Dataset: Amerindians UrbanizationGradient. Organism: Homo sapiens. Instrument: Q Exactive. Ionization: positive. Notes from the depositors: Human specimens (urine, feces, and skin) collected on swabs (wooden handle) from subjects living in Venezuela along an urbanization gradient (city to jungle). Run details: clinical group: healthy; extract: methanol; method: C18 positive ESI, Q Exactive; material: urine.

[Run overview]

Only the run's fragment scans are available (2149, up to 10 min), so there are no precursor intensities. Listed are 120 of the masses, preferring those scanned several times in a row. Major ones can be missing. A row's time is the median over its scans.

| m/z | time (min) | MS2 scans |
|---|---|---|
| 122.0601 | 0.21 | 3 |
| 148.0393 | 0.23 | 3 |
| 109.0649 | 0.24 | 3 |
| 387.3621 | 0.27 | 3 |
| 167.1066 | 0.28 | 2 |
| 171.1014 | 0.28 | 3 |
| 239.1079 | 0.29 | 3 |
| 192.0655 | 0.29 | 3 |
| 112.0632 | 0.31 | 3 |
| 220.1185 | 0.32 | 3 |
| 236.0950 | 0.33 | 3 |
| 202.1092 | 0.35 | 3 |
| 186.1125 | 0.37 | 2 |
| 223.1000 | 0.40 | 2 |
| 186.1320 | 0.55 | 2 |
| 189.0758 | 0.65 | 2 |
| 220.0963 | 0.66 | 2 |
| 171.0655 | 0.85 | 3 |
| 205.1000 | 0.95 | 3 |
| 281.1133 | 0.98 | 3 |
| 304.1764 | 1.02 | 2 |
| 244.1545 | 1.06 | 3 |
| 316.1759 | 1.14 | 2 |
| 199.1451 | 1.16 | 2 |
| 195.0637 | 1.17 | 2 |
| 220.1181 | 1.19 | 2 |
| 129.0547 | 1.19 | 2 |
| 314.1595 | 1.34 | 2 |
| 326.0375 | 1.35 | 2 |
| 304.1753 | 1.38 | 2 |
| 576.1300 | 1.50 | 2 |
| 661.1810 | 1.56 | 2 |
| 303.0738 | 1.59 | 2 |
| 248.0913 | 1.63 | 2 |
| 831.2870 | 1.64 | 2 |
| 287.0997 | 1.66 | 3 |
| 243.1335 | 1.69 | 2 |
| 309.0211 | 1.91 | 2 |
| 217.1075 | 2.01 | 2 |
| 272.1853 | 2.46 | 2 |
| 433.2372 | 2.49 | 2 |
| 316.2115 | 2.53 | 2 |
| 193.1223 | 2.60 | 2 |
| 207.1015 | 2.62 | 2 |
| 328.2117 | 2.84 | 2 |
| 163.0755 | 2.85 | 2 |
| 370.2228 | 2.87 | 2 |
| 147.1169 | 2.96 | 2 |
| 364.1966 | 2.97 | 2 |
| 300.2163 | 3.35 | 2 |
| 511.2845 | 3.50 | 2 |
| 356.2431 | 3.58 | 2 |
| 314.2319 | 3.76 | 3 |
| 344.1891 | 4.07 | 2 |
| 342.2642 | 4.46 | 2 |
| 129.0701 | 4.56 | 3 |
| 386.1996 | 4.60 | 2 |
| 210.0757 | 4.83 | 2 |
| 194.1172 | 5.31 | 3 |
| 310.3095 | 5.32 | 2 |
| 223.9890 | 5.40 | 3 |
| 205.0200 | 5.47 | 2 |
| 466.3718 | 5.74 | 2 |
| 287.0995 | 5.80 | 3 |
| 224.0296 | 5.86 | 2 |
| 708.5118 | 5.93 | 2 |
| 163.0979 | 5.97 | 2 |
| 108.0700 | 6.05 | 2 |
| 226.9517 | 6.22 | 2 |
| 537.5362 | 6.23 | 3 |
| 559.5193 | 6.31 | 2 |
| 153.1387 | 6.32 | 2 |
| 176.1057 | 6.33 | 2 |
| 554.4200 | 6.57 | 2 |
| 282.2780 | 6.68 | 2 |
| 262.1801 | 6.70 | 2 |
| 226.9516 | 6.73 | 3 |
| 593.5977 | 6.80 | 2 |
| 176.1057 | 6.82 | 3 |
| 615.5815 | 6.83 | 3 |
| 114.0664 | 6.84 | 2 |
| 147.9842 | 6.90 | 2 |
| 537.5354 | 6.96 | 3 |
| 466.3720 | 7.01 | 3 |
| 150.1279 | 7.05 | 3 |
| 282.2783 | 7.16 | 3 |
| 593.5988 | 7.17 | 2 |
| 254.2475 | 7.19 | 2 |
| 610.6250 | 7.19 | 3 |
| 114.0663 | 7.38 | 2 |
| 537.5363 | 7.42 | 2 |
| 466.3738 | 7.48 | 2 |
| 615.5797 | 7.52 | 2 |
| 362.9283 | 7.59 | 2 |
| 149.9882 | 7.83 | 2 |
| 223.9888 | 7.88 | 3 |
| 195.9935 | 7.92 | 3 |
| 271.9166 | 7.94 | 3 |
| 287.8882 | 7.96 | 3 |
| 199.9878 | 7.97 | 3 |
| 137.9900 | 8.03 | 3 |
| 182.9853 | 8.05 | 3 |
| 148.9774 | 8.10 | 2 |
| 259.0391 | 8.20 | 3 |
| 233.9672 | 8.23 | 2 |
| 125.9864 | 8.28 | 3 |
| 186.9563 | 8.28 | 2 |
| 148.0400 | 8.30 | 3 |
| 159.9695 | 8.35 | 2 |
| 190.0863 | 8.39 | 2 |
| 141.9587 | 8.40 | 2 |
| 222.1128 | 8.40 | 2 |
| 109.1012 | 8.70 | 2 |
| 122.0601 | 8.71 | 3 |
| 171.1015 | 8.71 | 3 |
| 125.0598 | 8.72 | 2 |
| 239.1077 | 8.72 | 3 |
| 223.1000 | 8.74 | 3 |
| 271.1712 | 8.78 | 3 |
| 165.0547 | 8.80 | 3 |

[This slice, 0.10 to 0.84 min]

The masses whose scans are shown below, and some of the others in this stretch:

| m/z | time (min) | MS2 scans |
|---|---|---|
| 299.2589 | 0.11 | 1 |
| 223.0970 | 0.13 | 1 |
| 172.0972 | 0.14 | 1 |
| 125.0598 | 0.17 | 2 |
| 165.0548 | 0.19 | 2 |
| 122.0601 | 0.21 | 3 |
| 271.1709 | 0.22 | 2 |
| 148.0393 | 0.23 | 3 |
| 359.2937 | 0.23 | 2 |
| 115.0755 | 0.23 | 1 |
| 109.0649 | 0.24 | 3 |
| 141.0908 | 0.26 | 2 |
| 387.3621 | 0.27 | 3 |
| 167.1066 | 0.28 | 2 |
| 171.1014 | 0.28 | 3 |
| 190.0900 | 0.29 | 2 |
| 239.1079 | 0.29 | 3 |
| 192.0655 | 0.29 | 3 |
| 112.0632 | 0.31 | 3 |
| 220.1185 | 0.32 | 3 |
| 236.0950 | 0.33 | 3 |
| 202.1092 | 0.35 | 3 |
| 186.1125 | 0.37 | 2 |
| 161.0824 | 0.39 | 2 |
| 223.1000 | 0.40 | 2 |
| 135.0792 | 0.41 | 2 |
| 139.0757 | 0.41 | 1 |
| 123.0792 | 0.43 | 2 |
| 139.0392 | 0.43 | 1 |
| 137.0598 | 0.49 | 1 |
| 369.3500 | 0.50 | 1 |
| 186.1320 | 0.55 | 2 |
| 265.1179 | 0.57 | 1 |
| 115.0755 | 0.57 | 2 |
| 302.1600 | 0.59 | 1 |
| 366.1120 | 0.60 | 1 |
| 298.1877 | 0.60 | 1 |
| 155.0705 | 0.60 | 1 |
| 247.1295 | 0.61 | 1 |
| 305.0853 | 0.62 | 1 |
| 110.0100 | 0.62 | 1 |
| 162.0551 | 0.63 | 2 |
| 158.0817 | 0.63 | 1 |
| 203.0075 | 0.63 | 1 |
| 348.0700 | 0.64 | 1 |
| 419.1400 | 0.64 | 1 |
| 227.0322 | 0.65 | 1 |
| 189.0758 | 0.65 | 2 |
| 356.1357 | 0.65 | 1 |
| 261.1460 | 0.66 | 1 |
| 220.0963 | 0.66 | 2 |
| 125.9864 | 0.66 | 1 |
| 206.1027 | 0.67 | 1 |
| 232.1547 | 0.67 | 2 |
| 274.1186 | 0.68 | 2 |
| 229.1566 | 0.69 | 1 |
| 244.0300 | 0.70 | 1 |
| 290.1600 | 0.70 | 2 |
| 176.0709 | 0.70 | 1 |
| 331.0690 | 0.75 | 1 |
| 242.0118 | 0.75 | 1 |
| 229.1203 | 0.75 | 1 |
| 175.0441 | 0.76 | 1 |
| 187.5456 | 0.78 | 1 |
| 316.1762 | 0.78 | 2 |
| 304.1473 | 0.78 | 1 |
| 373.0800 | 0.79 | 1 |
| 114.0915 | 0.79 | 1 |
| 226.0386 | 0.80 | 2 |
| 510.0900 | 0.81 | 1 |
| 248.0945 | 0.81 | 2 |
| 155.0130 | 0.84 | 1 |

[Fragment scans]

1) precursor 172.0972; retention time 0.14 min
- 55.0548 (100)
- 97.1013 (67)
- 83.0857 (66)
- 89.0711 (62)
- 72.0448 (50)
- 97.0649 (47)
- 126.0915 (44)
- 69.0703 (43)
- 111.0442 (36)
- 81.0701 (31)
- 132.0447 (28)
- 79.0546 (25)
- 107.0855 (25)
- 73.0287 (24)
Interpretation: Ion C8H14NO3+, likely [M+H]+ of C8H13NO3; structure open. Confidence 0.78.
Peak assignments: m/z 55.0548 C4H7+; m/z 69.0703 C5H9+; m/z 72.0448 C3H6NO+; m/z 73.0287 C3H5O2+; m/z 79.0546 C6H7+; m/z 81.0701 C6H9+; m/z 83.0857 C6H11+; m/z 97.0649 C6H9O+; m/z 97.1013 C7H13+; m/z 111.0442 C6H7O2+; m/z 126.0915 C7H12NO+

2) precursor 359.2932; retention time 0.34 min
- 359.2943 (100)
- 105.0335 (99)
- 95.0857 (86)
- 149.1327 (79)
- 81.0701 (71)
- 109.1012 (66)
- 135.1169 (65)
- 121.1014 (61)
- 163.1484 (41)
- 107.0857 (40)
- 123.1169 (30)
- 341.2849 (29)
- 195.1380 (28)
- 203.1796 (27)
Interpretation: The ion is C24H39O2+. Confidence 1.00. Likely class: Steroids and steroid derivatives.
Peak assignments: m/z 81.0701 C6H9+; m/z 95.0857 C7H11+; m/z 105.0335 C7H5O+; m/z 107.0857 C8H11+; m/z 109.1012 C8H13+; m/z 121.1014 C9H13+; m/z 123.1169 C9H15+; m/z 135.1169 C10H15+; m/z 149.1327 C11H17+; m/z 163.1484 C12H19+; m/z 195.1380 C12H19O2+; m/z 203.1796 C15H23+; m/z 341.2849 C24H37O+; m/z 359.2943 C24H39O2+ (precursor)

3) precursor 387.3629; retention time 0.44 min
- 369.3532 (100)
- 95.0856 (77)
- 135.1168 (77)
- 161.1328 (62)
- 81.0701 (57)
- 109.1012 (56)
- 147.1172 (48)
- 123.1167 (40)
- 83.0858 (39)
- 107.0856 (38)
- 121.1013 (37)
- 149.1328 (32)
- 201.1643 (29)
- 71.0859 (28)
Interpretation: Ion C27H47O+, likely [M+H]+ of C27H46O; structure open. Confidence 0.96. Likely class: Steroids and steroid derivatives.
Peak assignments: m/z 71.0859 C5H11+; m/z 81.0701 C6H9+; m/z 83.0858 C6H11+; m/z 95.0856 C7H11+; m/z 107.0856 C8H11+; m/z 109.1012 C8H13+; m/z 121.1013 C9H13+; m/z 123.1167 C9H15+; m/z 135.1168 C10H15+; m/z 147.1172 C11H15+; m/z 149.1328 C11H17+; m/z 161.1328 C12H17+; m/z 201.1643 C15H21+; m/z 369.3532 C27H45+
Chance of each structure for C27H46O [M+H]+: Cholestan-3-One, CC(C)CCCC(C)C1CCC2C3CCC4CC(=O)CCC4(C)C3CCC12C, p=0.17; CC(C)CCCC(C)C1CCC2C3CCC4CC(O)CCC45CC35CCC12C, p=0.05; not listed, p=0.78

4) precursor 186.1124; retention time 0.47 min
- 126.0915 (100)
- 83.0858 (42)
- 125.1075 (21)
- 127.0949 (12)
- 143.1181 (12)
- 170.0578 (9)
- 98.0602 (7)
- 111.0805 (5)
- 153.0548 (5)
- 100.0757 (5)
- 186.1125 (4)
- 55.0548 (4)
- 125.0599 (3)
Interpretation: The ion is C9H16NO3+. Confidence 0.99.
Peak assignments: m/z 83.0858 C6H11+; m/z 98.0602 C5H8NO+; m/z 100.0757 C5H10NO+; m/z 111.0805 C7H11O+; m/z 126.0915 C7H12NO+; m/z 186.1125 C9H16NO3+ (precursor)

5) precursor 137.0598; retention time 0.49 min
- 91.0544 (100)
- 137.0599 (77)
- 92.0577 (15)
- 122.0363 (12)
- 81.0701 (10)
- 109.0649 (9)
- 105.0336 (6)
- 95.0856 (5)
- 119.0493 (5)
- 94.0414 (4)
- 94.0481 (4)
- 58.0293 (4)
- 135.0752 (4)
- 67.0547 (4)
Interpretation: The ion is C8H9O2+. Confidence 1.00.
Peak assignments: m/z 81.0701 C6H9+; m/z 91.0544 C7H7+; m/z 105.0336 C7H5O+; m/z 109.0649 C7H9O+; m/z 119.0493 C8H7O+; m/z 122.0363 C7H6O2+•; m/z 137.0599 C8H9O2+ (precursor)

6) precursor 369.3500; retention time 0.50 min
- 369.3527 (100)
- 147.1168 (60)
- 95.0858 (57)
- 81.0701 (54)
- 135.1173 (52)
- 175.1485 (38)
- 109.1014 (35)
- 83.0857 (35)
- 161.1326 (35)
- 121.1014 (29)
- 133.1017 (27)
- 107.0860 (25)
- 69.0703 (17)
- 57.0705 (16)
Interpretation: The ion is C27H45+. Confidence 1.00. Likely class: Steroids and steroid derivatives.
Peak assignments: m/z 57.0705 C4H9+; m/z 69.0703 C5H9+; m/z 81.0701 C6H9+; m/z 83.0857 C6H11+; m/z 95.0858 C7H11+; m/z 107.0860 C8H11+; m/z 109.1014 C8H13+; m/z 121.1014 C9H13+; m/z 133.1017 C10H13+; m/z 135.1173 C10H15+; m/z 147.1168 C11H15+; m/z 161.1326 C12H17+; m/z 175.1485 C13H19+; m/z 369.3527 C27H45+ (precursor)

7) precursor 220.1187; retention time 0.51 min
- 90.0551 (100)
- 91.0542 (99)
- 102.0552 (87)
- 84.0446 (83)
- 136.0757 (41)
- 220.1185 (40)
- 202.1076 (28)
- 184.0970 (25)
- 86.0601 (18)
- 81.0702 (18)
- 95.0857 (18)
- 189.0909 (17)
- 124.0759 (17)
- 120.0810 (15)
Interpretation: The ion is C9H18NO5+. Confidence 0.92.
Peak assignments: m/z 81.0702 C6H9+; m/z 84.0446 C4H6NO+; m/z 86.0601 C4H8NO+; m/z 90.0551 C3H8NO2+; m/z 91.0542 C7H7+; m/z 95.0857 C7H11+; m/z 102.0552 C4H8NO2+; m/z 120.0810 C8H10N+; m/z 124.0759 C7H10NO+; m/z 136.0757 C8H10NO+; m/z 184.0970 C9H14NO3+; m/z 202.1076 C9H16NO4+; m/z 220.1185 C9H18NO5+ (precursor)

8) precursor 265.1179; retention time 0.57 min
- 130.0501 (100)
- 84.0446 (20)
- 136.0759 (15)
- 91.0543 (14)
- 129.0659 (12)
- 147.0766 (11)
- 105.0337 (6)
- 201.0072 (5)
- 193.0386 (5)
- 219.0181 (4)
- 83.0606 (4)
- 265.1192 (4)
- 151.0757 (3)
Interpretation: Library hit: Phenylacetylglutamine; C13H16N2O4; [M+H]+; NC(=O)CCC(NC(=O)Cc1ccccc1)C(=O)O. Belongs to Organic acids and derivatives > Carboxylic acids and derivatives.
Peak assignments: m/z 83.0606 C4H7N2+; m/z 84.0446 C4H6NO+; m/z 91.0543 C7H7+ benzyl/tropylium; m/z 129.0659 C5H9N2O2+; m/z 130.0501 C5H8NO3+ (piece *C(CCC(N)=O)C(=O)O); m/z 136.0759 C8H10NO+ (piece *NC(=O)Cc1ccccc1); m/z 147.0766 C5H11N2O3+ (piece *NC(CCC(N)=O)C(=O)O); m/z 265.1192 C13H17N2O4+ (precursor)

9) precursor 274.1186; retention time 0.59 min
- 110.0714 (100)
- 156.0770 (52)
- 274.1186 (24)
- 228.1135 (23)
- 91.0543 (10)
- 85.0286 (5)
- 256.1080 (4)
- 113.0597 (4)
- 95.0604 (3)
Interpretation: C14H15N3O3, [M+H]+, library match (level 2). SMILES O=C(Cc1ccccc1)NC(Cc1cnc[nH]1)C(=O)O Stereochemistry is not determined.
Peak assignments: m/z 91.0543 C7H7+ benzyl/tropylium; m/z 95.0604 C5H7N2+; m/z 110.0714 C5H8N3+ histidine immonium; m/z 156.0770 C6H10N3O2+ (piece *NC(Cc1cnc[nH]1)C(=O)O); m/z 228.1135 C13H14N3O+; m/z 256.1080 C14H14N3O2+; m/z 274.1186 C14H16N3O3+ (precursor)

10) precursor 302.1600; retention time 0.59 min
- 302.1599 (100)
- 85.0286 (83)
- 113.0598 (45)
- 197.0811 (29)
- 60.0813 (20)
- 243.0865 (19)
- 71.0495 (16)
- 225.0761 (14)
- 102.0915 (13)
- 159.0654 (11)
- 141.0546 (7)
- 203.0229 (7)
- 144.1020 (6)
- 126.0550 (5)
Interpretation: Lipid: CAR 7:2;O2 (C14H23NO6, [M+H]+).
Peak assignments: m/z 60.0813 C3H10N+; m/z 71.0495 C4H7O+; m/z 85.0286 C4H5O2+; m/z 102.0915 C5H12NO+; m/z 113.0598 C6H9O2+; m/z 126.0550 C6H8NO2+; m/z 141.0546 C7H9O3+; m/z 144.1020 C7H14NO2+; m/z 159.0654 C7H11O4+; m/z 197.0811 C10H13O4+; m/z 225.0761 C11H13O5+; m/z 243.0865 C11H15O6+; m/z 302.1599 C14H24NO6+ (precursor)

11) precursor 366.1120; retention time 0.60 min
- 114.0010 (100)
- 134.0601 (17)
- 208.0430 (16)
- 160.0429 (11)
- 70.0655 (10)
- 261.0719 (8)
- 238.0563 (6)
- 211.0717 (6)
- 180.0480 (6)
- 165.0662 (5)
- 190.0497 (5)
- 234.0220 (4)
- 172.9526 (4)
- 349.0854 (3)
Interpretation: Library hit: Amoxicillin; C16H19N3O5S; [M+H]+; CC1(C)SC2C(NC(=O)C(N)c3ccc(O)cc3)C(=O)N2C1C(=O)O. Isomers are not excluded. Class: Organoheterocyclic compounds / Lactams.
Peak assignments: m/z 70.0655 C4H8N+; m/z 114.0010 C4H4NOS+; m/z 134.0601 C8H8NO+; m/z 160.0429 C6H10NO2S+; m/z 165.0662 C8H9N2O2+ (piece *NC(=O)C(N)c1ccc(O)cc1); m/z 180.0480 C9H10NOS+; m/z 190.0497 C10H8NO3+; m/z 208.0430 C10H10NO2S+; m/z 211.0717 C9H11N2O4+; m/z 234.0220 C11H8NO3S+; m/z 349.0854 C16H17N2O5S+

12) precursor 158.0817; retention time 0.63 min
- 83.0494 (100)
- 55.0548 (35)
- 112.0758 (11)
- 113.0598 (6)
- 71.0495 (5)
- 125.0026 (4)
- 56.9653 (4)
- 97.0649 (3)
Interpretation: The ion is C7H12NO3+. Confidence 1.00.
Peak assignments: m/z 55.0548 C4H7+; m/z 71.0495 C4H7O+; m/z 83.0494 C5H7O+; m/z 112.0758 C6H10NO+; m/z 113.0598 C6H9O2+

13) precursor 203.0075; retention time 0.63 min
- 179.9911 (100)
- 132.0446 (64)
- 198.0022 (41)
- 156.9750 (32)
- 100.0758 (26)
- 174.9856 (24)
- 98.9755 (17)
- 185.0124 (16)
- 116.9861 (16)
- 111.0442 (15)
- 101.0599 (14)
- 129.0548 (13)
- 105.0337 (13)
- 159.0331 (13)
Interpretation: No confident match or formula.

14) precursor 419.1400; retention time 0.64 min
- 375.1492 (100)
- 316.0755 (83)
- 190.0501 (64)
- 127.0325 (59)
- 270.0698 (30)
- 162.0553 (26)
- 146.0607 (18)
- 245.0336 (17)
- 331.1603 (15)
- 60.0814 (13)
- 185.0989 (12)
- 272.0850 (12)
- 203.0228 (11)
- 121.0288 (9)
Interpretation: Mass differences fit CO2 to 375.1492. Small ions: 60.0814 C3H10N+.

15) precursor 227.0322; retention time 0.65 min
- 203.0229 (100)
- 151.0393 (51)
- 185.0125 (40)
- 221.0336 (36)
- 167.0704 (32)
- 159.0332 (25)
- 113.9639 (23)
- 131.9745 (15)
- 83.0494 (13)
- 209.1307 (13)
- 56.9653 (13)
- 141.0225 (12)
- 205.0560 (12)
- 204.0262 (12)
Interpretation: Small ions: 83.0494 C5H7O+.

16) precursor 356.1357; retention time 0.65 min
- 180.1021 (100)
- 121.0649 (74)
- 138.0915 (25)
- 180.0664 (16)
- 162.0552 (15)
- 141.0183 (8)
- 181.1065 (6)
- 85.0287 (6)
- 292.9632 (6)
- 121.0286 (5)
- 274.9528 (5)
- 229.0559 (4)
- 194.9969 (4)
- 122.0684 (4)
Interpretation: Ion C16H22NO8+, likely [M+H]+ of C16H21NO8; structure open. Confidence 0.98. Likely class: Organooxygen compounds.
Peak assignments: m/z 85.0287 C4H5O2+; m/z 121.0286 C7H5O2+; m/z 121.0649 C8H9O+; m/z 138.0915 C8H12NO+; m/z 141.0183 C6H5O4+; m/z 162.0552 C9H8NO2+; m/z 180.0664 C9H10NO3+; m/z 180.1021 C10H14NO2+
Chance of each structure for C16H21NO8 [M+H]+: CC(=O)NCCc1ccc(OC2OC(C(=O)O)C(O)C(O)C2O)cc1 (in silico), p=0.21; not listed, p=0.79

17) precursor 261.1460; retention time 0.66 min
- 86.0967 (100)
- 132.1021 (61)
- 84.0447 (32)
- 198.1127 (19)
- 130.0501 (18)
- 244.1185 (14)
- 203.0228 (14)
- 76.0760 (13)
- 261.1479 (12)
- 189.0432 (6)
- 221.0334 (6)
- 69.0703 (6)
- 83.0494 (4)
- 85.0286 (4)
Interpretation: Level 3: C11H20N2O5 | [M+H]+ | gamma-Glutamylleucine or isomer | CC(C)CC(NC(=O)CCC(N)C(=O)O)C(=O)O. Belongs to Carboxylic acids and derivatives.
Peak assignments: m/z 84.0447 C4H6NO+; m/z 86.0967 C5H12N+; m/z 130.0501 C5H8NO3+; m/z 132.1021 C6H14NO2+; m/z 198.1127 C10H16NO3+; m/z 244.1185 C11H18NO5+

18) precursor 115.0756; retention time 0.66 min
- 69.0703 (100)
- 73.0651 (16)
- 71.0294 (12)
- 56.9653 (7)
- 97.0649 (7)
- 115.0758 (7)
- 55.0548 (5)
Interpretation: Ion C6H11O2+, likely [M+H]+ of C6H10O2; structure open. Confidence 0.98. Likely class: Lactones.
Peak assignments: m/z 55.0548 C4H7+; m/z 69.0703 C5H9+; m/z 73.0651 C4H9O+; m/z 97.0649 C6H9O+; m/z 115.0758 C6H11O2+ (precursor)
Chance of each structure for C6H10O2 [M+H]+: Caprolactone, O=C1CCCCCO1, p=0.16; 5-Hexanolide, CC1CCCC(=O)O1, p=0.11; Gamma-Caprolactone, CCC1CCC(=O)O1, p=0.05; not listed, p=0.68

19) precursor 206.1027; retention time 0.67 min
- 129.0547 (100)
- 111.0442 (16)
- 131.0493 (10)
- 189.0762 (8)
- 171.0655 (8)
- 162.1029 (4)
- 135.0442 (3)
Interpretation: Ion C8H16NO5+, likely [M+NH4]+ of C8H12O5; structure open. Confidence 0.97.
Peak assignments: m/z 111.0442 C6H7O2+; m/z 129.0547 C6H9O3+; m/z 171.0655 C8H11O4+; m/z 189.0762 C8H13O5+
Chance of each structure for C8H12O5 [M+NH4]+: 2-[(2S,5R)-5-(carboxymethyl)oxolan-2-yl]acetic acid, O=C(O)CC1CCC(CC(=O)O)O1, p=0.28; not listed, p=0.72

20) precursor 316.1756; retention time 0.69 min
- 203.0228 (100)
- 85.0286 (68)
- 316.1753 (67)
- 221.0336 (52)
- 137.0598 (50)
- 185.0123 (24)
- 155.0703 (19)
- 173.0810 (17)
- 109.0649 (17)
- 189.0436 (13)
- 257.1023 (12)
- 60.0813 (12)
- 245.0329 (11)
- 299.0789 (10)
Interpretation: [M+H]+ of CAR 8:2;O2, C15H25NO6 (rule-based lipid annotation).
Peak assignments: m/z 60.0813 C3H10N+; m/z 85.0286 C4H5O2+; m/z 109.0649 C7H9O+; m/z 137.0598 C8H9O2+; m/z 155.0703 C8H11O3+; m/z 173.0810 C8H13O4+; m/z 257.1023 C12H17O6+; m/z 316.1753 C15H26NO6+ (precursor)

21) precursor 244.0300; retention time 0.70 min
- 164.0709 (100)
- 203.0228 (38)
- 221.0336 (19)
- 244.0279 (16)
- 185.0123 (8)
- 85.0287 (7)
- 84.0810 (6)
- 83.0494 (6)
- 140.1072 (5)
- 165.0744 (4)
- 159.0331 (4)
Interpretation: Unassigned.

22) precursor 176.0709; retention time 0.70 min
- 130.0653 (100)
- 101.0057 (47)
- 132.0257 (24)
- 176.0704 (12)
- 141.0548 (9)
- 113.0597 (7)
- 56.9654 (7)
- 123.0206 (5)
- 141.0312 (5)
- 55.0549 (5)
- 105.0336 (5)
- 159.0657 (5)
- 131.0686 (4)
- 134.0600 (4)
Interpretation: Ion C10H10NO2+, likely [M+H]+ of C10H9NO2; structure open. Confidence 0.94. Likely class: Indoles and derivatives.
Peak assignments: m/z 55.0549 C4H7+; m/z 105.0336 C7H5O+; m/z 130.0653 C9H8N+; m/z 134.0600 C8H8NO+; m/z 176.0704 C10H10NO2+ (precursor)
Chance of each structure for C10H9NO2 [M+H]+: Indole-3-acetic acid, O=C(O)Cc1c[nH]c2ccccc12, p=0.36; 1H-indol-3-ylmethyl formate, O=COCc1c[nH]c2ccccc12, p=0.04; not listed, p=0.60

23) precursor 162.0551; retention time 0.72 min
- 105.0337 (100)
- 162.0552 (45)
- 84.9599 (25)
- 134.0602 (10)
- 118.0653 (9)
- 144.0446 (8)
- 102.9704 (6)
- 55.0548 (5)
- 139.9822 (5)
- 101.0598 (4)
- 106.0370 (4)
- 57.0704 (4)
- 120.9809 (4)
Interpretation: The ion is C9H8NO2+. Confidence 0.93.
Peak assignments: m/z 105.0337 C7H5O+; m/z 118.0653 C8H8N+; m/z 134.0602 C8H8NO+; m/z 144.0446 C9H6NO+; m/z 162.0552 C9H8NO2+ (precursor)

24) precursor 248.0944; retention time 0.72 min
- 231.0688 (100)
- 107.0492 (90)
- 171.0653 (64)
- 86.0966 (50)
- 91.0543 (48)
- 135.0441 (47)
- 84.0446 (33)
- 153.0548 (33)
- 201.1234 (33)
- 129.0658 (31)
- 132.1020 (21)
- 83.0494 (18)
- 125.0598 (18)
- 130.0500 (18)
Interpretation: The ion is C10H18NO4S+. Confidence 0.97.
Peak assignments: m/z 83.0494 C5H7O+; m/z 91.0543 C7H7+; m/z 107.0492 C7H7O+; m/z 125.0598 C7H9O2+; m/z 135.0441 C8H7O2+; m/z 153.0548 C8H9O3+; m/z 171.0653 C8H11O4+; m/z 231.0688 C10H15O4S+

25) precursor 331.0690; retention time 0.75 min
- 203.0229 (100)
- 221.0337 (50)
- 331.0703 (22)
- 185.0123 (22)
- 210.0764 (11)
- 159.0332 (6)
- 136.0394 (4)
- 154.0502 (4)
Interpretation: Mass differences fit C6H10O4 to 185.0123. Candidate ion formulas, none certain: C12H16N2O7P+ 0.80; C13H16ClN2O6+ 0.16. Top candidate: [M+H]+ of C12H15N2O7P. Assuming C12H16N2O7P+: fragment formulas: 221.0337 C6H10N2O5P+, 210.0764 C10H12NO4+, 203.0229 C6H8N2O4P+, 185.0123 C6H6N2O3P+, 136.0394 C7H6NO2+.

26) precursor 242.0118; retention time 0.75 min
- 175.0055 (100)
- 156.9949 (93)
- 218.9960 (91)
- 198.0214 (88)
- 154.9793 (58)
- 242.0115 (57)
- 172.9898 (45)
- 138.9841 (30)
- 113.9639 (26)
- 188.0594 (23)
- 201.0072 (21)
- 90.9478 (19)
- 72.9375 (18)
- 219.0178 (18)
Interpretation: Probably not a sample metabolite as such: iron adduct ion, FeC8H12NO4+. Confidence 0.91.

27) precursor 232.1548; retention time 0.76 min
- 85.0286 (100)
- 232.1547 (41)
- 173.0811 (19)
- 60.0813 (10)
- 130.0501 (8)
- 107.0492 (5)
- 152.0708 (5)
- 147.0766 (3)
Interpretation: acylcarnitine; CAR 4:0; C11H21NO4; [M+H]+. Branching and the place of the chain on the backbone are not determined.
Peak assignments: m/z 60.0813 C3H10N+; m/z 85.0286 C4H5O2+; m/z 107.0492 C7H7O+; m/z 130.0501 C5H8NO3+; m/z 152.0708 C8H10NO2+; m/z 173.0811 C8H13O4+; m/z 232.1547 C11H22NO4+ (precursor)

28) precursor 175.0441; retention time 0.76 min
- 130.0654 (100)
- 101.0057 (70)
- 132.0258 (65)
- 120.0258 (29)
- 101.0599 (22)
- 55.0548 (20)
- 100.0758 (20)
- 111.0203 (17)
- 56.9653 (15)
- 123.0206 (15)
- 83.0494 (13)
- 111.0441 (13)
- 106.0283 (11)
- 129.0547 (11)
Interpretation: Small ions: 130.0654 C9H8N+, 83.0494 C5H7O+, 55.0548 C4H7+. Possible markers: 130.0654 (indole methylene).

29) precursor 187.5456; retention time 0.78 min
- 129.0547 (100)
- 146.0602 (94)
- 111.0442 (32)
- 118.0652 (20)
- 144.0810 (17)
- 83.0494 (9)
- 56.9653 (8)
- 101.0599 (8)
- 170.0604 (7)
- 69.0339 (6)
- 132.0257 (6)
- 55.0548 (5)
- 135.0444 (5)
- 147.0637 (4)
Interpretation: No confident match or formula.

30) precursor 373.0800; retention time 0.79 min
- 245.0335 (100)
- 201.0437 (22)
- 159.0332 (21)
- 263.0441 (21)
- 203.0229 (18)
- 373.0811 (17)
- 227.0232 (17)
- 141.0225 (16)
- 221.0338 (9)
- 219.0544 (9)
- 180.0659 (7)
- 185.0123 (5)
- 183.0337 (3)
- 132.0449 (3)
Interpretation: Mass differences fit C6H10O4 to 227.0232. Candidate ion formulas, none certain: C13H17N4O7S+ 0.11.

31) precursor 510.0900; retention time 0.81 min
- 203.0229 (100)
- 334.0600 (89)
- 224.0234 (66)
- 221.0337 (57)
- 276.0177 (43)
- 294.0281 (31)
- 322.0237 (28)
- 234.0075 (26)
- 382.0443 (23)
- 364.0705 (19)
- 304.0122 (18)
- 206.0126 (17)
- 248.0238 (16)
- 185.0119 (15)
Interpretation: Mass differences fit C6H8O6 to 334.0600. Candidate ion formulas, none certain: C18H26NO12P2+ 0.15.

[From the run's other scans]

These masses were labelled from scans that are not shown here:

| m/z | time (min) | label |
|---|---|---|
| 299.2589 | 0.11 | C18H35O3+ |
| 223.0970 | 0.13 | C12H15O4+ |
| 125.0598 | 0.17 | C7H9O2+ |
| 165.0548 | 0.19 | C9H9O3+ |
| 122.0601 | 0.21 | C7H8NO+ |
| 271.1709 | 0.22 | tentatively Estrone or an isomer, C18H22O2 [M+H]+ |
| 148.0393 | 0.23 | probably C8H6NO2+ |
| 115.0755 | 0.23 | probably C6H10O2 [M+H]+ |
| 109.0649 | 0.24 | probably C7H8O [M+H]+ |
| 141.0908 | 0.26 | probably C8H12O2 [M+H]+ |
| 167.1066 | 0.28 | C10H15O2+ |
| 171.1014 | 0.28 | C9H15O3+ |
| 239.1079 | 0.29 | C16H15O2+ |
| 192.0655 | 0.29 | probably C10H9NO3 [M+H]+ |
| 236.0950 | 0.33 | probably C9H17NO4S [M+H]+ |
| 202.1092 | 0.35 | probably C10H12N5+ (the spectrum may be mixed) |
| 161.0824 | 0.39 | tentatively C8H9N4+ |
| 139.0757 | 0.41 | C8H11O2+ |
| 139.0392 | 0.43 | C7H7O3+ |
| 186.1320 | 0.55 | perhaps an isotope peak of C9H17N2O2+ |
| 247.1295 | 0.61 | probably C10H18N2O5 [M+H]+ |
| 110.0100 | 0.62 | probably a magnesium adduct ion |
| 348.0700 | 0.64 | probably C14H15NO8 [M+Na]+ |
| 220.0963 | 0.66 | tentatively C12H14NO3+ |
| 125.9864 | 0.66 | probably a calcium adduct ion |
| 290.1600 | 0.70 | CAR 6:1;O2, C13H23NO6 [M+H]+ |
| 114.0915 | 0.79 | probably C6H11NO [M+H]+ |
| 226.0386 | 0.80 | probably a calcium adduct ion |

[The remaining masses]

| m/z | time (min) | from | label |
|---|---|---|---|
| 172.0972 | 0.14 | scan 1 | probably C8H13NO3 [M+H]+ |
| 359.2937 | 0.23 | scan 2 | C24H39O2+ |
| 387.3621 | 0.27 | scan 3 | probably C27H46O [M+H]+ |
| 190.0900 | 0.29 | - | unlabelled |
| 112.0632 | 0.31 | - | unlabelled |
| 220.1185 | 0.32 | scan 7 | C9H18NO5+ |
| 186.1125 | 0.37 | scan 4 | C9H16NO3+ |
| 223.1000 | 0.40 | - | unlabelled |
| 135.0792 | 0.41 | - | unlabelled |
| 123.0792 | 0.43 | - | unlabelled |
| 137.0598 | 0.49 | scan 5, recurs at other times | C8H9O2+ (perhaps background, or a peak's tail) |
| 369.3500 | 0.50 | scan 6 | C27H45+ |
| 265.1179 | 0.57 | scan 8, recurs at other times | putatively Phenylacetylglutamine, C13H16N2O4 [M+H]+ (perhaps background, or a peak's tail) |
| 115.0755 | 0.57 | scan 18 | probably C6H10O2 [M+H]+ |
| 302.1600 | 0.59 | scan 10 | CAR 7:2;O2, C14H23NO6 [M+H]+ |
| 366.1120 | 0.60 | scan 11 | putatively Amoxicillin, C16H19N3O5S [M+H]+ |
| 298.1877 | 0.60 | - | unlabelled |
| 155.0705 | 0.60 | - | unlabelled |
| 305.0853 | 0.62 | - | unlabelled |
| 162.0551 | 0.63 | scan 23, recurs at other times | C9H8NO2+ (perhaps background, or a peak's tail) |
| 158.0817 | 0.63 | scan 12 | C7H12NO3+ |
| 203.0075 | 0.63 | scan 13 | unlabelled |
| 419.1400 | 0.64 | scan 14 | unlabelled |
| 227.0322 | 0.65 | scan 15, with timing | probably [M+K]+ of the molecule that gives 206.1027 (C8H12O5) |
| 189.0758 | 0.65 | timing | probably [M+H]+ of the molecule that gives 206.1027 (C8H12O5) |
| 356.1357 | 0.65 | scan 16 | probably C16H21NO8 [M+H]+ |
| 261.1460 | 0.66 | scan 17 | tentatively gamma-Glutamylleucine or an isomer, C11H20N2O5 [M+H]+ |
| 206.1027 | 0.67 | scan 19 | probably C8H12O5 [M+NH4]+ |
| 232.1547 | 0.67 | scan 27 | CAR 4:0, C11H21NO4 [M+H]+ |
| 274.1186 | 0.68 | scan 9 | putatively O=C(Cc1ccccc1)NC(Cc1cnc[nH]1)C(=O)O, C14H15N3O3 [M+H]+ |
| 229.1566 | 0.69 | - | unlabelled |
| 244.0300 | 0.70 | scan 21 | unlabelled |
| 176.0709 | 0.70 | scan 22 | probably C10H9NO2 [M+H]+ |
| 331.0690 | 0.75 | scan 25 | unlabelled |
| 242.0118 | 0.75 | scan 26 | probably an iron adduct ion |
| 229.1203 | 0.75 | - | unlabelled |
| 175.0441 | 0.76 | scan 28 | unlabelled |
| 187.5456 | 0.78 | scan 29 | unlabelled |
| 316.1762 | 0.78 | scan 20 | CAR 8:2;O2, C15H25NO6 [M+H]+ |
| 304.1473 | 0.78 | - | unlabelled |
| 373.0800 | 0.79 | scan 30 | unlabelled |
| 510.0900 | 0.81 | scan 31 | unlabelled |
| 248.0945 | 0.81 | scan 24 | C10H18NO4S+ |
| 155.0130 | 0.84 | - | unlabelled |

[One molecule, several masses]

- At 0.67 min, 3 masses probably come from one molecule, C8H12O5: 206.1027 [M+NH4]+, 189.0758 [M+H]+ and 227.0322 [M+K]+.